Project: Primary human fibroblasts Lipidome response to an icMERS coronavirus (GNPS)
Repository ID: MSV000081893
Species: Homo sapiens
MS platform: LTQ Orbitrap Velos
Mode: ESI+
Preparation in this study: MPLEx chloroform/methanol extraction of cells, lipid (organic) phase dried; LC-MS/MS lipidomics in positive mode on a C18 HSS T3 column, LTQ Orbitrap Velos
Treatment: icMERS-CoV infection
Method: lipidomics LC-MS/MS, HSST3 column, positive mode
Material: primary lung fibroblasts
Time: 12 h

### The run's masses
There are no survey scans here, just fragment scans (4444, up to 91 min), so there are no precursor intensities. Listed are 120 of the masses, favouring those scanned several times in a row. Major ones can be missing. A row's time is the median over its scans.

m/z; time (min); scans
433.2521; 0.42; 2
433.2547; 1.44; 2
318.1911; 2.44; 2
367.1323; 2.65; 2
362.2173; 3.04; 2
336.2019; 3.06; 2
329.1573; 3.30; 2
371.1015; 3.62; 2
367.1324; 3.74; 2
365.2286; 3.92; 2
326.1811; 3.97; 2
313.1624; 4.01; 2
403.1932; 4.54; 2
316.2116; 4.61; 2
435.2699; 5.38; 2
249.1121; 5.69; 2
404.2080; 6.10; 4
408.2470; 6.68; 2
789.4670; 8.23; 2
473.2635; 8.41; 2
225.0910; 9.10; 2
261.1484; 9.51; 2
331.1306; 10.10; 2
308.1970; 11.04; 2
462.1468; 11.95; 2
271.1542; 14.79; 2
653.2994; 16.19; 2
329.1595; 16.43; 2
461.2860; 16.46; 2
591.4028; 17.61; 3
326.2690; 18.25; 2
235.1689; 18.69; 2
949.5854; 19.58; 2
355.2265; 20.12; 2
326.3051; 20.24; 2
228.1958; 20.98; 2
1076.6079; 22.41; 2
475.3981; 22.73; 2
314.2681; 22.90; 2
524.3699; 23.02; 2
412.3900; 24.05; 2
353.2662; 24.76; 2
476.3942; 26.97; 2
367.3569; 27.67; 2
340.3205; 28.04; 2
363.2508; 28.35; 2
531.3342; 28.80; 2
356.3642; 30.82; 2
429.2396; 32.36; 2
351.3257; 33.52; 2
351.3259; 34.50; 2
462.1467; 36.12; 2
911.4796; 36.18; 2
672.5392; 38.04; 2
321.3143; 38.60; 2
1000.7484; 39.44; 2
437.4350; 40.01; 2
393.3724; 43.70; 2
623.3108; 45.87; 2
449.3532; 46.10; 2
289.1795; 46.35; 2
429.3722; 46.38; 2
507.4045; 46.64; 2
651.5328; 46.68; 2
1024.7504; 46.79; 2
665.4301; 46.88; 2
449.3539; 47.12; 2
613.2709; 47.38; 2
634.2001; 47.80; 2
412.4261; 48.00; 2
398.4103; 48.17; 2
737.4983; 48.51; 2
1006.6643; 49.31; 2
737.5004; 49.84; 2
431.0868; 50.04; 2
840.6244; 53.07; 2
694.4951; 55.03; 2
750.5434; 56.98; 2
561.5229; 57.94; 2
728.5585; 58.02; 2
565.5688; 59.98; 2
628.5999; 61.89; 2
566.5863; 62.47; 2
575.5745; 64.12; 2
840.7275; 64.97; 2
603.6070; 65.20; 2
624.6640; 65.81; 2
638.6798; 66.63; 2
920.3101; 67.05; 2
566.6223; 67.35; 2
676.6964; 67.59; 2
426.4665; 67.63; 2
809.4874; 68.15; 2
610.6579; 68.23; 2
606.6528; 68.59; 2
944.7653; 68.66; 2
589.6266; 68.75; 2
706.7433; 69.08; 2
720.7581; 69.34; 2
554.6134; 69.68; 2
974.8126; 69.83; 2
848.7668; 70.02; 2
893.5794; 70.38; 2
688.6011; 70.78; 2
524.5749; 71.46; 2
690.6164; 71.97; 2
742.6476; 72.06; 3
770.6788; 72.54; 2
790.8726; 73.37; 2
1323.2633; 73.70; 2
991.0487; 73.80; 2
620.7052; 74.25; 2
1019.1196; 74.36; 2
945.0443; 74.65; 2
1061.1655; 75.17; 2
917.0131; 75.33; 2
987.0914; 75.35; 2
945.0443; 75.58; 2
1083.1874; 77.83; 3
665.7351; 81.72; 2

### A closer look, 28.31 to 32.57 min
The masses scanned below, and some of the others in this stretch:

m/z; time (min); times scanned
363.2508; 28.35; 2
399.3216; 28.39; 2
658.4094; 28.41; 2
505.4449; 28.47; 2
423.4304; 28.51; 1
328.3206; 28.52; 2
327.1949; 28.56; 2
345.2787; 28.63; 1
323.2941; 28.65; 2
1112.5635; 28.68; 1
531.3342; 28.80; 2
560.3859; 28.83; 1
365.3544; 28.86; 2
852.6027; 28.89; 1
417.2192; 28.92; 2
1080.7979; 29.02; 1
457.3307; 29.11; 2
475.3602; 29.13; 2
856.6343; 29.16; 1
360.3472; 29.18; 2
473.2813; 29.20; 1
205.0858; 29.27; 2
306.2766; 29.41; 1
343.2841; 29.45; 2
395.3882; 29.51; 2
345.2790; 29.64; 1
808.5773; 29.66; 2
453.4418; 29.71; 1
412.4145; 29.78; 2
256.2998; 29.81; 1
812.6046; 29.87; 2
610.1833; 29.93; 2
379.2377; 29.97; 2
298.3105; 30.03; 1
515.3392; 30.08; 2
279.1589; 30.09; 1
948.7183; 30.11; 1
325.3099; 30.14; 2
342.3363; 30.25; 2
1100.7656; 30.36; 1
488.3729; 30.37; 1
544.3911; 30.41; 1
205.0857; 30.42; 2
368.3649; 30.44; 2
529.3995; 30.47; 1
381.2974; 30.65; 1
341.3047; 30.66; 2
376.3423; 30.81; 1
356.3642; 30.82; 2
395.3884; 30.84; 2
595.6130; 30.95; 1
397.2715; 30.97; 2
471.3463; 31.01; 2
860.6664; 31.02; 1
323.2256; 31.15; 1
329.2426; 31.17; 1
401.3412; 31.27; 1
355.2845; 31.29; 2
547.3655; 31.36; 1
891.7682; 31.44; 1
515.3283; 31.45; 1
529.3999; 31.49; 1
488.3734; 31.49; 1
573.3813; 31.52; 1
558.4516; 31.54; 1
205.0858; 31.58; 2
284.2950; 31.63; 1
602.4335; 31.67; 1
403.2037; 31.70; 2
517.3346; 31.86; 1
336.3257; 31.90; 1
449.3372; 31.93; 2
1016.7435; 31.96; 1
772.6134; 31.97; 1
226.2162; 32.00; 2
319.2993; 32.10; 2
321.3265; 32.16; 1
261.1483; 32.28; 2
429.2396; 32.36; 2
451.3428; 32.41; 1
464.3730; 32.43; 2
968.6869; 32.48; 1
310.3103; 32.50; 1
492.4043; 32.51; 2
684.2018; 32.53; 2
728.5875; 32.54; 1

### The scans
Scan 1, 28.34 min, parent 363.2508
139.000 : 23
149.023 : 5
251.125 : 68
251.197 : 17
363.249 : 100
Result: Assigned product ions: 251.197 C14H28NaO2+, 251.125 C12H20NaO4+, 139.000 C4H4NaO4+. [M+Na]+ of C20H36O4; probably Bis(2-ethylhexyl), CCCCC(CC)COC(=O)C=CC(=O)OCC(CC)CCCC or a near isomer. Confidence 0.76.
Candidates for C20H36O4 [M+Na]+, with the chance of each:
  Bis(2-ethylhexyl), CCCCC(CC)COC(=O)C=CC(=O)OCC(CC)CCCC, p=0.48
  2-Butenedioic acid (2Z)-, dioctyl ester, CCCCCCCCOC(=O)C=CC(=O)OCCCCCCCC, p=0.07
  bis(6-methylheptyl) (Z)-but-2-enedioate, CC(C)CCCCCOC(=O)C=CC(=O)OCCCCCC(C)C, p=0.03
  none of these, p=0.42

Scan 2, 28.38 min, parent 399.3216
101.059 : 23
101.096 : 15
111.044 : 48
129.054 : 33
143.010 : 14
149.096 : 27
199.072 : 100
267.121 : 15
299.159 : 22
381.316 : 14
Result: Formula: undetermined. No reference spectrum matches.

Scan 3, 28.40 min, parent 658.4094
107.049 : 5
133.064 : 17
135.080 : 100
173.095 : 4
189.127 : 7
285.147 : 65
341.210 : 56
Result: Peaks explained: 341.210 C22H29O3+, 285.147 C18H21O3+, 135.080 C9H11O+, 133.064 C9H9O+. C41H56NO6+; most likely C41H52O6 as [M+NH4]+. No structure assigned. Confidence 0.87. Class: Benzene and substituted derivatives.
Candidates for C41H52O6 [M+NH4]+, with the chance of each:
  CC(C)(C)c1ccc(OCC(O)COc2ccc(C(C)(C)c3ccc(OCC(O)COc4ccc(C(C)(C)C)cc4)cc3)cc2)cc1 (in silico), p=0.22
  none of these, p=0.78

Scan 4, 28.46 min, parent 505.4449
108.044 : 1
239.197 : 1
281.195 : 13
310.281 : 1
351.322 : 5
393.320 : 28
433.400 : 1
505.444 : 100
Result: Candidate ion formulas, none certain: C29H61O6+, score 0.57. The first would be C29H60O6 as [M+H]+. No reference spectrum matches.

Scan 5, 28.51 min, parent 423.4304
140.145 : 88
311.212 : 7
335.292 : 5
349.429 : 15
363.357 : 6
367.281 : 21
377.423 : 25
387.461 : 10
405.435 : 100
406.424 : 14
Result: Losses from the precursor: CH2O2 to 377.423, C2H2O3 to 349.429. Formula: undetermined. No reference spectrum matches.

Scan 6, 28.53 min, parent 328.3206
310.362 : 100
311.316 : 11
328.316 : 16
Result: Ion formula probably C20H42NO2+. Much of the strong signal is not assigned to this ion.

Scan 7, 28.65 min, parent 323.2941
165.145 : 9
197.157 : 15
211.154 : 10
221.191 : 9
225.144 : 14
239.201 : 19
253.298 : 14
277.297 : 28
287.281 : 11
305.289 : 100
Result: Ion formula C21H39O2+; adduct and structure open. This scan alone may not settle the call. Much of the strong signal is not assigned to this ion.

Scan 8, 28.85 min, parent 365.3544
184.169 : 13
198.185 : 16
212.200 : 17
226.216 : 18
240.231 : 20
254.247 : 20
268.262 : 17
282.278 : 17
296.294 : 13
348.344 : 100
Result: Formula: undetermined. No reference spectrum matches.

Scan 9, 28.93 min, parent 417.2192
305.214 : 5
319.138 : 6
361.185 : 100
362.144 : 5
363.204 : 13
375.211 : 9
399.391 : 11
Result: Candidate ion formulas, none certain: C23H33N2O3S+, score 0.15. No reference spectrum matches.

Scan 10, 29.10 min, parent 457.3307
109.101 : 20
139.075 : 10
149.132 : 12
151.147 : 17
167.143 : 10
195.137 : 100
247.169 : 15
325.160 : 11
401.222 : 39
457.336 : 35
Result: Ion formula probably C29H45O4+. This scan alone may not settle the call. Confidence 0.65.

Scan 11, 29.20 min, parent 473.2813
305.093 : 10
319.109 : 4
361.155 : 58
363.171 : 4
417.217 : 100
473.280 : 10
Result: Assigned ions: 417.217 C24H34O4P+, 361.155 C20H26O4P+. C28H42O4P+; most likely C28H41O4P as [M+H]+. No structure assigned. Confidence 0.92.
Candidates for C28H41O4P [M+H]+, with the chance of each:
  CC(C)(C)c1cc2c(c(C(C)(C)C)c1)OP(=O)(O)Oc1c-2cc(C(C)(C)C)cc1C(C)(C)C, p=0.40
  CCCc1cc2c(c(C(C)(C)C)c1)OP(=O)(O)Oc1c(cc(CCC)cc1C(C)(C)C)CC2, p=0.03
  none of these, p=0.57

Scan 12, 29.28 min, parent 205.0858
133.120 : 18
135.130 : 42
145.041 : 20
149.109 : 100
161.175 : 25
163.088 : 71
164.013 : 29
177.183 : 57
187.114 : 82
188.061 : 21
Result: Ion formula C12H13O3+; adduct and structure open. This scan alone may not settle the call. Much of the strong signal is not assigned to this ion.

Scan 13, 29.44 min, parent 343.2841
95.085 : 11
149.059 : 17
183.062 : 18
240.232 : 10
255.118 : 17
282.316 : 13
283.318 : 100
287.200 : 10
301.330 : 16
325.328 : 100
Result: Low-mass fragments fit 95.085 C7H11+. Formula: undetermined. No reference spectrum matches.

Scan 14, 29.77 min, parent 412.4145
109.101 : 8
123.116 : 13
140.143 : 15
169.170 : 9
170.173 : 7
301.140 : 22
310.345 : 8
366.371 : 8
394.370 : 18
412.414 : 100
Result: Losses from the precursor: C2H6O to 366.371. Ion formula probably C26H54NO2+. This scan alone may not settle the call.

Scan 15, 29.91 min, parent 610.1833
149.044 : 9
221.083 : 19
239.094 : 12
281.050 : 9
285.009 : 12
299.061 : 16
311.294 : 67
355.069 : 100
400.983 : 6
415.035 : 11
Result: Likely siloxane background ion. Confidence 0.95.

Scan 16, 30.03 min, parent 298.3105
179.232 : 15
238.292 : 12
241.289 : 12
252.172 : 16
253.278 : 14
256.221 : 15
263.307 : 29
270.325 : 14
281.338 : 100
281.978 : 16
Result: Ion formula C19H40NO+; adduct and structure open.

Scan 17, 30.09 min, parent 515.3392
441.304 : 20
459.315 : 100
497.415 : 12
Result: Candidate ion formulas, none certain: C28H51O6S+, score 0.08. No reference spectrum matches.

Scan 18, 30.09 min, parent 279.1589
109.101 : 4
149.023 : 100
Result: Peaks explained: 149.023 C8H5O3+, 109.101 C8H13+. Level 3: C16H22O4 | [M+H]+ | Dibutyl phthalate or isomer | CCCCOC(=O)c1ccccc1C(=O)OCCCC

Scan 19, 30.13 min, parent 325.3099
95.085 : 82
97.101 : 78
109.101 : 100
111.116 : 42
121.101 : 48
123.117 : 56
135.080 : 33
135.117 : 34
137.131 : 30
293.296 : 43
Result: Assigned product ions: 123.117 C9H15+, 109.101 C8H13+, 97.101 C7H13+, 95.085 C7H11+. C21H41O2+; most likely C21H40O2 as [M+H]+. No structure assigned. Confidence 0.81.

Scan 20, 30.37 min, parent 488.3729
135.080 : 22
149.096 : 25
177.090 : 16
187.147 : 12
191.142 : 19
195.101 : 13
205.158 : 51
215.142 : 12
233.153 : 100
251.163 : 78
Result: Peaks explained: 251.163 C15H23O3+, 233.153 C15H21O2+, 205.158 C14H21O+. C30H50NO4+; most likely C30H46O4 as [M+NH4]+. No structure assigned. Confidence 0.97.

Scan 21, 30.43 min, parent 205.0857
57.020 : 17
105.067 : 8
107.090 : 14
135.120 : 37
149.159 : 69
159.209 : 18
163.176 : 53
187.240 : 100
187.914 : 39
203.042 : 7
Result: Ion formula C12H13O3+; adduct and structure open. This scan alone may not settle the call. Much of the strong signal is not assigned to this ion.

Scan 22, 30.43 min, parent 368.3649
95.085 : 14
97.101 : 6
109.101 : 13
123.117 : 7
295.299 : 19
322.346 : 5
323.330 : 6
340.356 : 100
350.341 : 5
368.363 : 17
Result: Low-mass fragments fit 123.117 C9H15+, 109.101 C8H13+, 97.101 C7H13+, 95.085 C7H11+. Formula: undetermined. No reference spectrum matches.

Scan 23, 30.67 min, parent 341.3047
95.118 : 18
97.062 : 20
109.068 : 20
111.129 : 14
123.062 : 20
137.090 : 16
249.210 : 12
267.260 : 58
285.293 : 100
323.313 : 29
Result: Ion formula C21H41O3+; adduct and structure open. This scan alone may not settle the call. Much of the strong signal is not assigned to this ion.

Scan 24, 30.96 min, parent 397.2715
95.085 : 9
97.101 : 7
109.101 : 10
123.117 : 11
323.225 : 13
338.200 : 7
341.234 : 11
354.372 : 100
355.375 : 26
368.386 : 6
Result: Low-mass fragments fit 123.117 C9H15+, 109.101 C8H13+, 97.101 C7H13+, 95.085 C7H11+. Formula: undetermined. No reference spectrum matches.

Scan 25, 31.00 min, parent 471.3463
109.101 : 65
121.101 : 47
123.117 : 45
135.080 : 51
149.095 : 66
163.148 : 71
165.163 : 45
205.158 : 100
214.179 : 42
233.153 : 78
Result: Assigned ions: 233.153 C15H21O2+, 205.158 C14H21O+, 163.148 C12H19+, 149.095 C10H13O+, 135.080 C9H11O+, 109.101 C8H13+. C30H47O4+; most likely C30H46O4 as [M+H]+. No structure assigned. Confidence 0.78.

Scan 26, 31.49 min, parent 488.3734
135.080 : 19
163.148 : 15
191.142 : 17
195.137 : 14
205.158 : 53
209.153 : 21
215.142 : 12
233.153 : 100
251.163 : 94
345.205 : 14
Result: Fragments: 251.163 C15H23O3+, 233.153 C15H21O2+, 209.153 C13H21O2+, 205.158 C14H21O+, 191.142 C13H19O+, 135.080 C9H11O+. Ion formula C30H50NO4+; adduct and structure open. Confidence 0.99.

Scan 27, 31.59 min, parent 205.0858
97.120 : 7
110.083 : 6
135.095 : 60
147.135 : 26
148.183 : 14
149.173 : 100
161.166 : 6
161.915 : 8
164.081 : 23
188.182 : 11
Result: Ion formula C12H13O3+; adduct and structure open. This scan alone may not settle the call. Much of the strong signal is not assigned to this ion.

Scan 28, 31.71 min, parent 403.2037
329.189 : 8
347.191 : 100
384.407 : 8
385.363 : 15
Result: Candidate ion formulas, none certain: C22H31N2O3S+, score 0.15. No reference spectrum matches.

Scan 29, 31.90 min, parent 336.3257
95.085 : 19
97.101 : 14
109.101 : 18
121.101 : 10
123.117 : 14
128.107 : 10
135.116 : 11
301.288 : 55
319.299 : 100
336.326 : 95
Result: Ion formula C22H42NO+; adduct and structure open. Confidence 0.99.

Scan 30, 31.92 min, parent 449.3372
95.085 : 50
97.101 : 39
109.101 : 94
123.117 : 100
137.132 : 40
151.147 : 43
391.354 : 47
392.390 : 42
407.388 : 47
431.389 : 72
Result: Low-mass fragments fit 151.147 C11H19+, 137.132 C10H17+, 123.117 C9H15+, 109.101 C8H13+, 95.085 C7H11+. Formula: undetermined. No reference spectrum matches.

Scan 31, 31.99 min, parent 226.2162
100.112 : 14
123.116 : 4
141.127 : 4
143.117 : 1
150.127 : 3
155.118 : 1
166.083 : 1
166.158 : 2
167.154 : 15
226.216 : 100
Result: Ion formula probably C14H28NO+. This spectrum alone may not be enough to confirm it. Confidence 0.79.

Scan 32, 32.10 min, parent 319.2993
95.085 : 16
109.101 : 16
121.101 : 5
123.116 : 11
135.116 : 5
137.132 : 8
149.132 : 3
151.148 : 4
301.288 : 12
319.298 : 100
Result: Fragments: 301.288 C22H37+, 109.101 C8H13+, 95.085 C7H11+. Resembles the [M+H-H2O]+ spectrum of FA 18:2 (m/z 263.2369); the precursor differs by +C4H8. That gives C22H39O+. Most simply C4H8 more (longer chain), position undetermined. The link is tentative.

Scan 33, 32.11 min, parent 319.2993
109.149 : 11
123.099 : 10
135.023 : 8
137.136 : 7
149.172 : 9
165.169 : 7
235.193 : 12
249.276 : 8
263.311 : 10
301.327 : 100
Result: Ion formula C22H39O+; adduct and structure open. This scan alone may not settle the call. Much of the strong signal is not assigned to this ion.

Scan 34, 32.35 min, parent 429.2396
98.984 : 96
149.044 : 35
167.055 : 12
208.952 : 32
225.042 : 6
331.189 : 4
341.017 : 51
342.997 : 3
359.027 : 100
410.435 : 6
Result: Likely siloxane background ion. Confidence 0.95.

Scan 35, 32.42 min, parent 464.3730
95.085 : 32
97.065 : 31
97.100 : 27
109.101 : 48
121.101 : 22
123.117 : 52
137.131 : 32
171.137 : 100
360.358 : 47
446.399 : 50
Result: Assigned product ions: 171.137 C10H19O2+, 137.131 C10H17+, 123.117 C9H15+, 109.101 C8H13+, 97.065 C6H9O+, 95.085 C7H11+. Ion formula probably C28H50NO4+. Confidence 0.79.

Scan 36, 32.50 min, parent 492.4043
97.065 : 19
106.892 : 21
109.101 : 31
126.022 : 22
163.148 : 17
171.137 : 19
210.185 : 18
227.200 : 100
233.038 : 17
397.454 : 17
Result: Assigned ions: 227.200 C14H27O2+, 171.137 C10H19O2+, 109.101 C8H13+, 97.065 C6H9O+. Ion formula probably C30H54NO4+. Confidence 0.69.

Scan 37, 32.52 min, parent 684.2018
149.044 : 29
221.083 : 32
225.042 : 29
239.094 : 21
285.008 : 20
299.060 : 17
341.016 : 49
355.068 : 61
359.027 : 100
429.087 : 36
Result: Likely siloxane background ion. Confidence 0.95.

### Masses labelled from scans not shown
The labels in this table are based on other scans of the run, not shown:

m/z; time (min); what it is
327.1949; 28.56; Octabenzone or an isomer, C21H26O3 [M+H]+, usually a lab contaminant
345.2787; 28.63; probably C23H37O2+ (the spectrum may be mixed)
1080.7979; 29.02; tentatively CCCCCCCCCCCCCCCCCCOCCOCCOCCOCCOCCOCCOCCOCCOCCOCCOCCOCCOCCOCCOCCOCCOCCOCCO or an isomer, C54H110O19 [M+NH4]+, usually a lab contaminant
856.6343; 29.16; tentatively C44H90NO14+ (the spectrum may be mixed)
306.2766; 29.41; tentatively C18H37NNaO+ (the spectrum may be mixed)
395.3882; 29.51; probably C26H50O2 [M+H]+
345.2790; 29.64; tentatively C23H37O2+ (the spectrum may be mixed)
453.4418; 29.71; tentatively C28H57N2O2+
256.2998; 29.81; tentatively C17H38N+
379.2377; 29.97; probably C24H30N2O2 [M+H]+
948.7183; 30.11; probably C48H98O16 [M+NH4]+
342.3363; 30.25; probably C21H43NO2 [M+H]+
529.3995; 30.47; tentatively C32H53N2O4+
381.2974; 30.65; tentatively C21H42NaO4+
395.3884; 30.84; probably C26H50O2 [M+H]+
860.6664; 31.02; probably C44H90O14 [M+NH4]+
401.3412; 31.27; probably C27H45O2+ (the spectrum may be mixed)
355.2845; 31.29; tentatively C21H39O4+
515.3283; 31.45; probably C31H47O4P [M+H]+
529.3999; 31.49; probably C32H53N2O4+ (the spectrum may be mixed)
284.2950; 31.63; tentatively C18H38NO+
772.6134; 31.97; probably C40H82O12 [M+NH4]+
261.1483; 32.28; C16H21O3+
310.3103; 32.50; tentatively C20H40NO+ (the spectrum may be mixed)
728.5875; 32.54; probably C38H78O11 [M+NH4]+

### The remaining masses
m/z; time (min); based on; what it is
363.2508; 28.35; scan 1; likely Bis(2-ethylhexyl) or an isomer, C20H36O4 [M+Na]+, usually a lab contaminant
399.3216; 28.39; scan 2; unknown
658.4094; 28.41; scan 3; probably C41H52O6 [M+NH4]+
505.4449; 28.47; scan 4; unknown
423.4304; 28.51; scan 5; unknown
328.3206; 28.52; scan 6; tentatively C20H42NO2+ (the spectrum may be mixed)
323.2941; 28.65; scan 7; probably C21H39O2+ (the spectrum may be mixed)
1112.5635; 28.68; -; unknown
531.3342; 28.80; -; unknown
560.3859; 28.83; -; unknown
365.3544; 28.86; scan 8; unknown
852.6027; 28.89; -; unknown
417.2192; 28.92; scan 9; unknown
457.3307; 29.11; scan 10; tentatively C29H45O4+
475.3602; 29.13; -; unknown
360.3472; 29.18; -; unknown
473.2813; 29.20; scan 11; probably C28H41O4P [M+H]+
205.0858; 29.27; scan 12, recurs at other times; probably C12H13O3+ (the spectrum may be mixed) (perhaps background, or a peak's tail)
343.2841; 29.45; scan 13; unknown
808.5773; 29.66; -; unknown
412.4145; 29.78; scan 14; tentatively C26H54NO2+
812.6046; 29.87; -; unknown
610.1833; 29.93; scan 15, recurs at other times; probably a siloxane background ion (perhaps background, or a peak's tail)
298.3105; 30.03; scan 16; probably C19H40NO+
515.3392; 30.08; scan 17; unknown
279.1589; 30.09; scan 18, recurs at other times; tentatively Dibutyl phthalate or an isomer, C16H22O4 [M+H]+, usually a lab contaminant (perhaps background, or a peak's tail)
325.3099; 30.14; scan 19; probably C21H40O2 [M+H]+
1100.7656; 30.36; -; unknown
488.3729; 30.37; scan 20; probably C30H46O4 [M+NH4]+
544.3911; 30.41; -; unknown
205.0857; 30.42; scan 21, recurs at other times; probably C12H13O3+ (the spectrum may be mixed) (perhaps background, or a peak's tail)
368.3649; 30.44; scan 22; unknown
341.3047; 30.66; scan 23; probably C21H41O3+ (the spectrum may be mixed)
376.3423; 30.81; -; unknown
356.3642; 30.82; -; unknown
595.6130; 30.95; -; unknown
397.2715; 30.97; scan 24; unknown
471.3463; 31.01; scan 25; probably C30H46O4 [M+H]+
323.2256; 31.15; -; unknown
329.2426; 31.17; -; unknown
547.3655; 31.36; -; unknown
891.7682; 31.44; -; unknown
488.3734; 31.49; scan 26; C30H50NO4+
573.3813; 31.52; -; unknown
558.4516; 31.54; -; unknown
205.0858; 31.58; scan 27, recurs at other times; probably C12H13O3+ (the spectrum may be mixed) (perhaps background, or a peak's tail)
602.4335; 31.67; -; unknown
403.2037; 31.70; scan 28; unknown
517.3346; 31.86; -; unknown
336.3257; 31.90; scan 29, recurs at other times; C22H42NO+ (perhaps background, or a peak's tail)
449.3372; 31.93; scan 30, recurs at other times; unknown (perhaps background, or a peak's tail)
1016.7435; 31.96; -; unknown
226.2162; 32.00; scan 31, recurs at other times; tentatively C14H28NO+ (perhaps background, or a peak's tail)
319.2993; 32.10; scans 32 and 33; C22H39O+
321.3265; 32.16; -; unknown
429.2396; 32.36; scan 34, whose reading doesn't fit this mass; unknown
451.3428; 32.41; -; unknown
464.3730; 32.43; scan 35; tentatively C28H50NO4+
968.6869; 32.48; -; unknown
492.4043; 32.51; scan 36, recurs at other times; tentatively C30H54NO4+ (perhaps background, or a peak's tail)
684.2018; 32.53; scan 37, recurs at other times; probably a siloxane background ion (perhaps background, or a peak's tail)